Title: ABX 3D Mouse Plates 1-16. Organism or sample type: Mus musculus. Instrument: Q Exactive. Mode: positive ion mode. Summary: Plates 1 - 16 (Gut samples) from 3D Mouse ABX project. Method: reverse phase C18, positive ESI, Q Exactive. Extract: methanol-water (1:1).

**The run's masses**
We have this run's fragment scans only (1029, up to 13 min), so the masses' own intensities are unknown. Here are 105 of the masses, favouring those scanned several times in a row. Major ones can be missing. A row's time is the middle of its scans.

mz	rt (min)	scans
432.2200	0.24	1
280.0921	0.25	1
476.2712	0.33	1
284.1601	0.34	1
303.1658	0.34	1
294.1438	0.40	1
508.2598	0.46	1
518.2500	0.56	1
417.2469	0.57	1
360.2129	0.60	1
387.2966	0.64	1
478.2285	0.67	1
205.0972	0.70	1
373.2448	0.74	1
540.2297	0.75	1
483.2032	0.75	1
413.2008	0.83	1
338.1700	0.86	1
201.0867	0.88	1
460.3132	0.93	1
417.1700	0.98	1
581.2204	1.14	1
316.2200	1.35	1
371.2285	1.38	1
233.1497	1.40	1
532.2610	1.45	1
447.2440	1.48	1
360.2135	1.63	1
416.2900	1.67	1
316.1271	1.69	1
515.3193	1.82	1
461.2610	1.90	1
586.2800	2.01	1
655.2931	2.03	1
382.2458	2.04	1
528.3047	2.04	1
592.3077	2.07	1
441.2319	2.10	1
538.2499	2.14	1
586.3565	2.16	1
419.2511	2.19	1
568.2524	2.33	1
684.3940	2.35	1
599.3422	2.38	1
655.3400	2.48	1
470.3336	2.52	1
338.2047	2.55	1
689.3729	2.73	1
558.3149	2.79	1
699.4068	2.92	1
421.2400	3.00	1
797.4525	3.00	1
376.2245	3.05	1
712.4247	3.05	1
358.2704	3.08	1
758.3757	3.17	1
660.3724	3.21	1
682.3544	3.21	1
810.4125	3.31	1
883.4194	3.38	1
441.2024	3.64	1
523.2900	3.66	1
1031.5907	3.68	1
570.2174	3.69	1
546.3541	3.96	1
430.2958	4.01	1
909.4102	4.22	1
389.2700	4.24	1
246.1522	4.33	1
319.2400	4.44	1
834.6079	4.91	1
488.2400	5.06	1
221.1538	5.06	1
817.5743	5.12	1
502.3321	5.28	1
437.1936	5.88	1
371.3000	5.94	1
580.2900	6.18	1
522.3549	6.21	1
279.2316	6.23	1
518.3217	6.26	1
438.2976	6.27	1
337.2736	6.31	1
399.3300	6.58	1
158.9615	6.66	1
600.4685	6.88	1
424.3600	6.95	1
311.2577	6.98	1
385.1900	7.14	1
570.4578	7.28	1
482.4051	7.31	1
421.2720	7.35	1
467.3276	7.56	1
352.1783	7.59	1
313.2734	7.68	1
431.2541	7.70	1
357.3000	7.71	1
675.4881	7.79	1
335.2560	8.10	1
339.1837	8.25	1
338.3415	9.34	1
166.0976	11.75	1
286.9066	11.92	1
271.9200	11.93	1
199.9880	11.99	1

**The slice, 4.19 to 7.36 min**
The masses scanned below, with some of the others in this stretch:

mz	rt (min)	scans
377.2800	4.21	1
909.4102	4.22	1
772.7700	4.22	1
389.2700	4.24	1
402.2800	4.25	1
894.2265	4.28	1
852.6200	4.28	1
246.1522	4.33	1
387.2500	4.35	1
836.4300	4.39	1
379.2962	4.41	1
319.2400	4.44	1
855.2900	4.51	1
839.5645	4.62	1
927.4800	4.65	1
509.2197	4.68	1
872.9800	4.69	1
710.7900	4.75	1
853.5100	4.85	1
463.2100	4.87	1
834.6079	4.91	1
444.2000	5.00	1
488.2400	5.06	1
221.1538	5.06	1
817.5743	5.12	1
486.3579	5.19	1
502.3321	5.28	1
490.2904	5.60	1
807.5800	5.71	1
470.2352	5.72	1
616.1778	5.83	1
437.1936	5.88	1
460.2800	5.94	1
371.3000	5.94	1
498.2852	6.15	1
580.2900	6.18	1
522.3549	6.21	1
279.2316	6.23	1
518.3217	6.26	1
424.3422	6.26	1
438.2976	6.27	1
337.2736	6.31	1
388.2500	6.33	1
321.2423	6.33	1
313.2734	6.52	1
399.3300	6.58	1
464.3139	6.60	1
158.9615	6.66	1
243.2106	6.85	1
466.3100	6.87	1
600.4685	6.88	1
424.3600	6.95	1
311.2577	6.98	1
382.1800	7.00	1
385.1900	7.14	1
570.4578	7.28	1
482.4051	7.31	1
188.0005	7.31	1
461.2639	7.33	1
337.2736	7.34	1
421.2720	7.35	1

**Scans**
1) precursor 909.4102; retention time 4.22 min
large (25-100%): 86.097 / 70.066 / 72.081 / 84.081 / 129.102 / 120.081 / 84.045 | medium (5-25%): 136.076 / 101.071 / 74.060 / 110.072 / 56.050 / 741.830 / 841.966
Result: Fragments with one fitting formula: 136.076 C8H10NO+, 120.081 C8H10N+, 110.072 C5H8N3+, 101.071 C4H9N2O+, 86.097 C5H12N+, 84.081 C5H10N+, 84.045 C4H6NO+, 74.060 C3H8NO+, 72.081 C4H10N+, 70.066 C4H8N+, 56.050 C3H6N+.

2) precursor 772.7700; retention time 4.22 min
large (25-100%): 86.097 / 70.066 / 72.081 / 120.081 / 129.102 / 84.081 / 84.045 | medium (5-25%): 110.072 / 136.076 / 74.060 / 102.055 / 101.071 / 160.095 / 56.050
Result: Fragments with one fitting formula: 136.076 C8H10NO+, 120.081 C8H10N+, 110.072 C5H8N3+, 102.055 C4H8NO2+, 101.071 C4H9N2O+, 86.097 C5H12N+, 84.081 C5H10N+, 84.045 C4H6NO+, 74.060 C3H8NO+, 72.081 C4H10N+, 70.066 C4H8N+, 56.050 C3H6N+.

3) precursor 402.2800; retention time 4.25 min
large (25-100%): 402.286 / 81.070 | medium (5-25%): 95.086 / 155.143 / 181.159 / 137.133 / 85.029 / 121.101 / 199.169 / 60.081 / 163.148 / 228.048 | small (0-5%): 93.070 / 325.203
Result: Fragments with one fitting formula: 163.148 C12H19+, 155.143 C10H19O+, 137.133 C10H17+, 121.101 C9H13+, 95.086 C7H11+, 93.070 C7H9+, 85.029 C4H5O2+, 81.070 C6H9+, 60.081 C3H10N+.

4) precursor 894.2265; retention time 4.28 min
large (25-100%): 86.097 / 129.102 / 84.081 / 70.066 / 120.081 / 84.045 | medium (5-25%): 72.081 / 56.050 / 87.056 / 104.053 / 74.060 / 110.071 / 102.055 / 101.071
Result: Fragments with one fitting formula: 120.081 C8H10N+, 110.071 C5H8N3+, 102.055 C4H8NO2+, 101.071 C4H9N2O+, 87.056 C3H7N2O+, 86.097 C5H12N+, 84.081 C5H10N+, 84.045 C4H6NO+, 74.060 C3H8NO+, 72.081 C4H10N+, 70.066 C4H8N+, 56.050 C3H6N+.

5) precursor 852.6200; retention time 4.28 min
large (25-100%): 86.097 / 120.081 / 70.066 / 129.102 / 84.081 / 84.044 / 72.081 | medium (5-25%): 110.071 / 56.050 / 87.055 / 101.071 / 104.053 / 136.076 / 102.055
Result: Fragments with one fitting formula: 136.076 C8H10NO+, 120.081 C8H10N+, 110.071 C5H8N3+, 102.055 C4H8NO2+, 101.071 C4H9N2O+, 87.055 C3H7N2O+, 86.097 C5H12N+, 84.081 C5H10N+, 84.044 C4H6NO+, 72.081 C4H10N+, 70.066 C4H8N+, 56.050 C3H6N+.

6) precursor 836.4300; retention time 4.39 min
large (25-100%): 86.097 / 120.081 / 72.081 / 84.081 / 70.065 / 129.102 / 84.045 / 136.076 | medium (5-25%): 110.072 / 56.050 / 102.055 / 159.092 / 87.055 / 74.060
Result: Fragments with one fitting formula: 159.092 C10H11N2+, 136.076 C8H10NO+, 120.081 C8H10N+, 110.072 C5H8N3+, 102.055 C4H8NO2+, 87.055 C3H7N2O+, 86.097 C5H12N+, 84.081 C5H10N+, 84.045 C4H6NO+, 74.060 C3H8NO+, 72.081 C4H10N+, 70.065 C4H8N+, 56.050 C3H6N+.

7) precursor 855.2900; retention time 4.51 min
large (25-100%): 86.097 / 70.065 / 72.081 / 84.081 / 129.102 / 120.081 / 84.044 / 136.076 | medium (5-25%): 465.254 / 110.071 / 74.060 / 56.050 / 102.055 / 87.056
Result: Fragments with one fitting formula: 120.081 C8H10N+, 110.071 C5H8N3+, 102.055 C4H8NO2+, 87.056 C3H7N2O+, 86.097 C5H12N+, 84.081 C5H10N+, 84.044 C4H6NO+, 74.060 C3H8NO+, 72.081 C4H10N+, 70.065 C4H8N+, 56.050 C3H6N+.

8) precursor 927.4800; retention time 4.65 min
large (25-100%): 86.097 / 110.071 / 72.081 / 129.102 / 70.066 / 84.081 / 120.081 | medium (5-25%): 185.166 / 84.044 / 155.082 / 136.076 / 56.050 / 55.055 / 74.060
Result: Fragments with one fitting formula: 155.082 C7H11N2O2+, 136.076 C8H10NO+, 120.081 C8H10N+, 110.071 C5H8N3+, 86.097 C5H12N+, 84.081 C5H10N+, 84.044 C4H6NO+, 74.060 C3H8NO+, 72.081 C4H10N+, 70.066 C4H8N+, 56.050 C3H6N+, 55.055 C4H7+.

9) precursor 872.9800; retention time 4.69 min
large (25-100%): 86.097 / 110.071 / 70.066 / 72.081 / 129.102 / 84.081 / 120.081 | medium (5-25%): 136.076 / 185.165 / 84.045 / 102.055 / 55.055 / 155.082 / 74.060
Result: Fragments with one fitting formula: 155.082 C7H11N2O2+, 136.076 C8H10NO+, 120.081 C8H10N+, 110.071 C5H8N3+, 102.055 C4H8NO2+, 86.097 C5H12N+, 84.081 C5H10N+, 84.045 C4H6NO+, 74.060 C3H8NO+, 72.081 C4H10N+, 70.066 C4H8N+, 55.055 C4H7+.

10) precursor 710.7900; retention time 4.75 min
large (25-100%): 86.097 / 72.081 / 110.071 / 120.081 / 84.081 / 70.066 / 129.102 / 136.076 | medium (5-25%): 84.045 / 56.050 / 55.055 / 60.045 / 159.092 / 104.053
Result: Fragments with one fitting formula: 159.092 C10H11N2+, 136.076 C8H10NO+, 120.081 C8H10N+, 110.071 C5H8N3+, 86.097 C5H12N+, 84.081 C5H10N+, 84.045 C4H6NO+, 72.081 C4H10N+, 70.066 C4H8N+, 60.045 C2H6NO+, 56.050 C3H6N+, 55.055 C4H7+.

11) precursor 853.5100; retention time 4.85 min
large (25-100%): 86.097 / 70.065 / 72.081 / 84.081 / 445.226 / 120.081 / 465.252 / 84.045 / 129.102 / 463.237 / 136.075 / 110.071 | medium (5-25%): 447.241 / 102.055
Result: Fragments with one fitting formula: 120.081 C8H10N+, 110.071 C5H8N3+, 102.055 C4H8NO2+, 86.097 C5H12N+, 84.081 C5H10N+, 84.045 C4H6NO+, 72.081 C4H10N+, 70.065 C4H8N+.

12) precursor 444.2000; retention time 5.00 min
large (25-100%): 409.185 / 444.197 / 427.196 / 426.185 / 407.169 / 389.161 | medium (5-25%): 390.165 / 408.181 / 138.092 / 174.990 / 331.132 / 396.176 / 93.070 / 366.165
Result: Neutral losses: 2 H2O to 408.181. Fragments with one fitting formula: 138.092 C8H12NO+, 93.070 C7H9+.

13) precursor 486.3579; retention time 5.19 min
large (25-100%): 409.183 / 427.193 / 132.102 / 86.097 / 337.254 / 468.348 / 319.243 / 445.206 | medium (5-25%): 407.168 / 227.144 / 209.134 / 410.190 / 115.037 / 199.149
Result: Ion formula probably C30H48NO4+. Another ion of the same compound would help confirm this.

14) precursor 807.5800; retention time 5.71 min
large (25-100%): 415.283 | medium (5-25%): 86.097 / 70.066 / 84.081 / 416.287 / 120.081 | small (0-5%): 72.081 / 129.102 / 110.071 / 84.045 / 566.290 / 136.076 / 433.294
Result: Fragments with one fitting formula: 120.081 C8H10N+, 86.097 C5H12N+, 84.081 C5H10N+, 70.066 C4H8N+.

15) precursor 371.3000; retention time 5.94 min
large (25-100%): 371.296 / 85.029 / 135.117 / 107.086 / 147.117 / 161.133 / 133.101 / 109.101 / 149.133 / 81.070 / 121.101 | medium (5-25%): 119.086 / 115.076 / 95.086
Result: Fragments with one fitting formula: 161.133 C12H17+, 149.133 C11H17+, 147.117 C11H15+, 135.117 C10H15+, 133.101 C10H13+, 121.101 C9H13+, 119.086 C9H11+, 115.076 C6H11O2+, 109.101 C8H13+, 107.086 C8H11+, 95.086 C7H11+, 85.029 C4H5O2+, 81.070 C6H9+.

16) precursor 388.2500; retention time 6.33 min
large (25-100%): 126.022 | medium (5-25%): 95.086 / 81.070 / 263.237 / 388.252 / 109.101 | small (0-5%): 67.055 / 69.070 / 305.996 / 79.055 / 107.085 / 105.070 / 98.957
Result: Probably FA 18:2 amide of taurine, C20H37NO4S, as [M+H]+.
Peak assignments: m/z 67.055 C5H7+ | m/z 69.070 C5H9+ | m/z 81.070 C6H9+ | m/z 95.086 C7H11+ | m/z 109.101 C8H13+ | m/z 126.022 C2H8NO3S+ | m/z 263.237 C18H31O+ | m/z 388.252 precursor

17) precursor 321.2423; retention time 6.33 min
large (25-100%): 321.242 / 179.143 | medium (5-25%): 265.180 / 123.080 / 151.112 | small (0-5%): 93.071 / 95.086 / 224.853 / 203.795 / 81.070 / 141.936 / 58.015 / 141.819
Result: The ion is C20H33O3+.
Peak assignments: m/z 81.070 C6H9+ | m/z 93.071 C7H9+ | m/z 95.086 C7H11+ | m/z 123.080 C8H11O+ | m/z 151.112 C10H15O+ | m/z 179.143 C12H19O+ | m/z 265.180 C16H25O3+ (loss of C4H8) | m/z 321.242 precursor

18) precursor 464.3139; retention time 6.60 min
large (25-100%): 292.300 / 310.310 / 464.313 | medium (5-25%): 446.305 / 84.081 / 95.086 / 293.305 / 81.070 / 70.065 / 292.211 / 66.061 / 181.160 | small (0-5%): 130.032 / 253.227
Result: [M+H]+ of LPE O-18:2, C23H46NO6P.
Peak assignments: m/z 70.065 C4H8N+ | m/z 81.070 C6H9+ | m/z 84.081 C5H10N+ | m/z 95.086 C7H11+ | m/z 181.160 C12H21O+ | m/z 292.300 C20H38N+ | m/z 310.310 C20H40NO+ | m/z 446.305 C23H45NO5P+ (loss of H2O) | m/z 464.313 precursor

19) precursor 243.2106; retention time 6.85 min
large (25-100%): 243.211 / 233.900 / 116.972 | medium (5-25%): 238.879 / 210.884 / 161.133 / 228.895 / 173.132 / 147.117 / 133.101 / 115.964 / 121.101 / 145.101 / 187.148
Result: The ion is C18H27+. This scan alone may not settle the call.

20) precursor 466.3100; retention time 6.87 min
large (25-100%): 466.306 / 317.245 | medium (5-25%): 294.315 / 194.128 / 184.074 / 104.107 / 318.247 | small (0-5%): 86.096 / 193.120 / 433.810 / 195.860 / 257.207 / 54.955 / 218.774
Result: Fragments with one fitting formula: 104.107 C5H14NO+, 86.096 C5H12N+.

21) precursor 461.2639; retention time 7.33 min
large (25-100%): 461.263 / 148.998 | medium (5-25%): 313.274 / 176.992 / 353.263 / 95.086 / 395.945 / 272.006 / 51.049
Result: Likely formula C21H43O7P ([M+Na]+, ion C21H43NaO7P+).
Possible structures for C21H43O7P [M+Na]+ (probability): CCCCCCCCCCCCCCCC(=O)OCC(O)COP(=O)(O)OCC, p=0.21 | CCCCCCCCCCCCCCCC(=O)OCC(O)COP(=O)(OC)OC, p=0.21 | other, p=0.58
Peak assignments: m/z 95.086 C7H11+ | m/z 148.998 C2H7NaO4P+ | m/z 176.992 C3H7NaO5P+ | m/z 313.274 C19H37O3+ | m/z 461.263 precursor

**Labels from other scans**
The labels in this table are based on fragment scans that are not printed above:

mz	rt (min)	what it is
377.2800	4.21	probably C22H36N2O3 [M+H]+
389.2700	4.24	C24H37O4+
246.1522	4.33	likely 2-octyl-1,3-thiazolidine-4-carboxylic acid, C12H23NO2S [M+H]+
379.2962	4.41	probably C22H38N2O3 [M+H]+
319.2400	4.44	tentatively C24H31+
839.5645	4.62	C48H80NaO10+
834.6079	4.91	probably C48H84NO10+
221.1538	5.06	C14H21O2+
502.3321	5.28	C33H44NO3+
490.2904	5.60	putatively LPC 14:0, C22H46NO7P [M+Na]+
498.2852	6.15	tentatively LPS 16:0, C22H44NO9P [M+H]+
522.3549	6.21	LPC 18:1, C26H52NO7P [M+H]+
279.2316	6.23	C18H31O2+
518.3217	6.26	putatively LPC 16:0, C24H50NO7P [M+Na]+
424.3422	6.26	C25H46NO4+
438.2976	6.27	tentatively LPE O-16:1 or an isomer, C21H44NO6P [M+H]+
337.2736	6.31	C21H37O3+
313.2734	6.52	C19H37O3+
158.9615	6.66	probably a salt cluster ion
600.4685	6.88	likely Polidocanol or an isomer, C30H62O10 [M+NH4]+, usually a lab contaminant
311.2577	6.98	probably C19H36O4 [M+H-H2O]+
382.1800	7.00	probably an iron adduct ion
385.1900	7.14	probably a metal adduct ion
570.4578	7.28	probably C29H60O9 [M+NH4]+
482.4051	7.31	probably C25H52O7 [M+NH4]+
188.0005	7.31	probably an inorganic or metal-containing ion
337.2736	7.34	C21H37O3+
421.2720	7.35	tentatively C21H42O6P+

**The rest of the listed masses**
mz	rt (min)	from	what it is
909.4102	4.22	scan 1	unlabelled
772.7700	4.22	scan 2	unlabelled
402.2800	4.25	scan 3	unlabelled
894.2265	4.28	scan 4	unlabelled
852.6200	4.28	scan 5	unlabelled
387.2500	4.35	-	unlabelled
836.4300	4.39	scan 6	unlabelled
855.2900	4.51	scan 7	unlabelled
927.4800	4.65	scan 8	unlabelled
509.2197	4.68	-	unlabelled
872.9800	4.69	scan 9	unlabelled
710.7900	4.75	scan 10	unlabelled
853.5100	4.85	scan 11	unlabelled
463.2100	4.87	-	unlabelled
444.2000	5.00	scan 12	unlabelled
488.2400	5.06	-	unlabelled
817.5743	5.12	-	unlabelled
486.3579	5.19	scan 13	tentatively C30H48NO4+
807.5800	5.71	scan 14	unlabelled
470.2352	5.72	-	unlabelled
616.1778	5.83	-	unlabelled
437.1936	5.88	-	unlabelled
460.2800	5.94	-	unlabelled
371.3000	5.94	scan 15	unlabelled
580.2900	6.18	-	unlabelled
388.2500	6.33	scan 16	likely FA 18:2 amide of taurine, C20H37NO4S [M+H]+
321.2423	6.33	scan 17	C20H33O3+
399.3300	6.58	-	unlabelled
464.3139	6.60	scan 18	LPE O-18:2, C23H46NO6P [M+H]+
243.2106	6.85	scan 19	probably C18H27+
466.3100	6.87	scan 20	unlabelled
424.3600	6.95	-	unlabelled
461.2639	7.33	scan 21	probably C21H43O7P [M+Na]+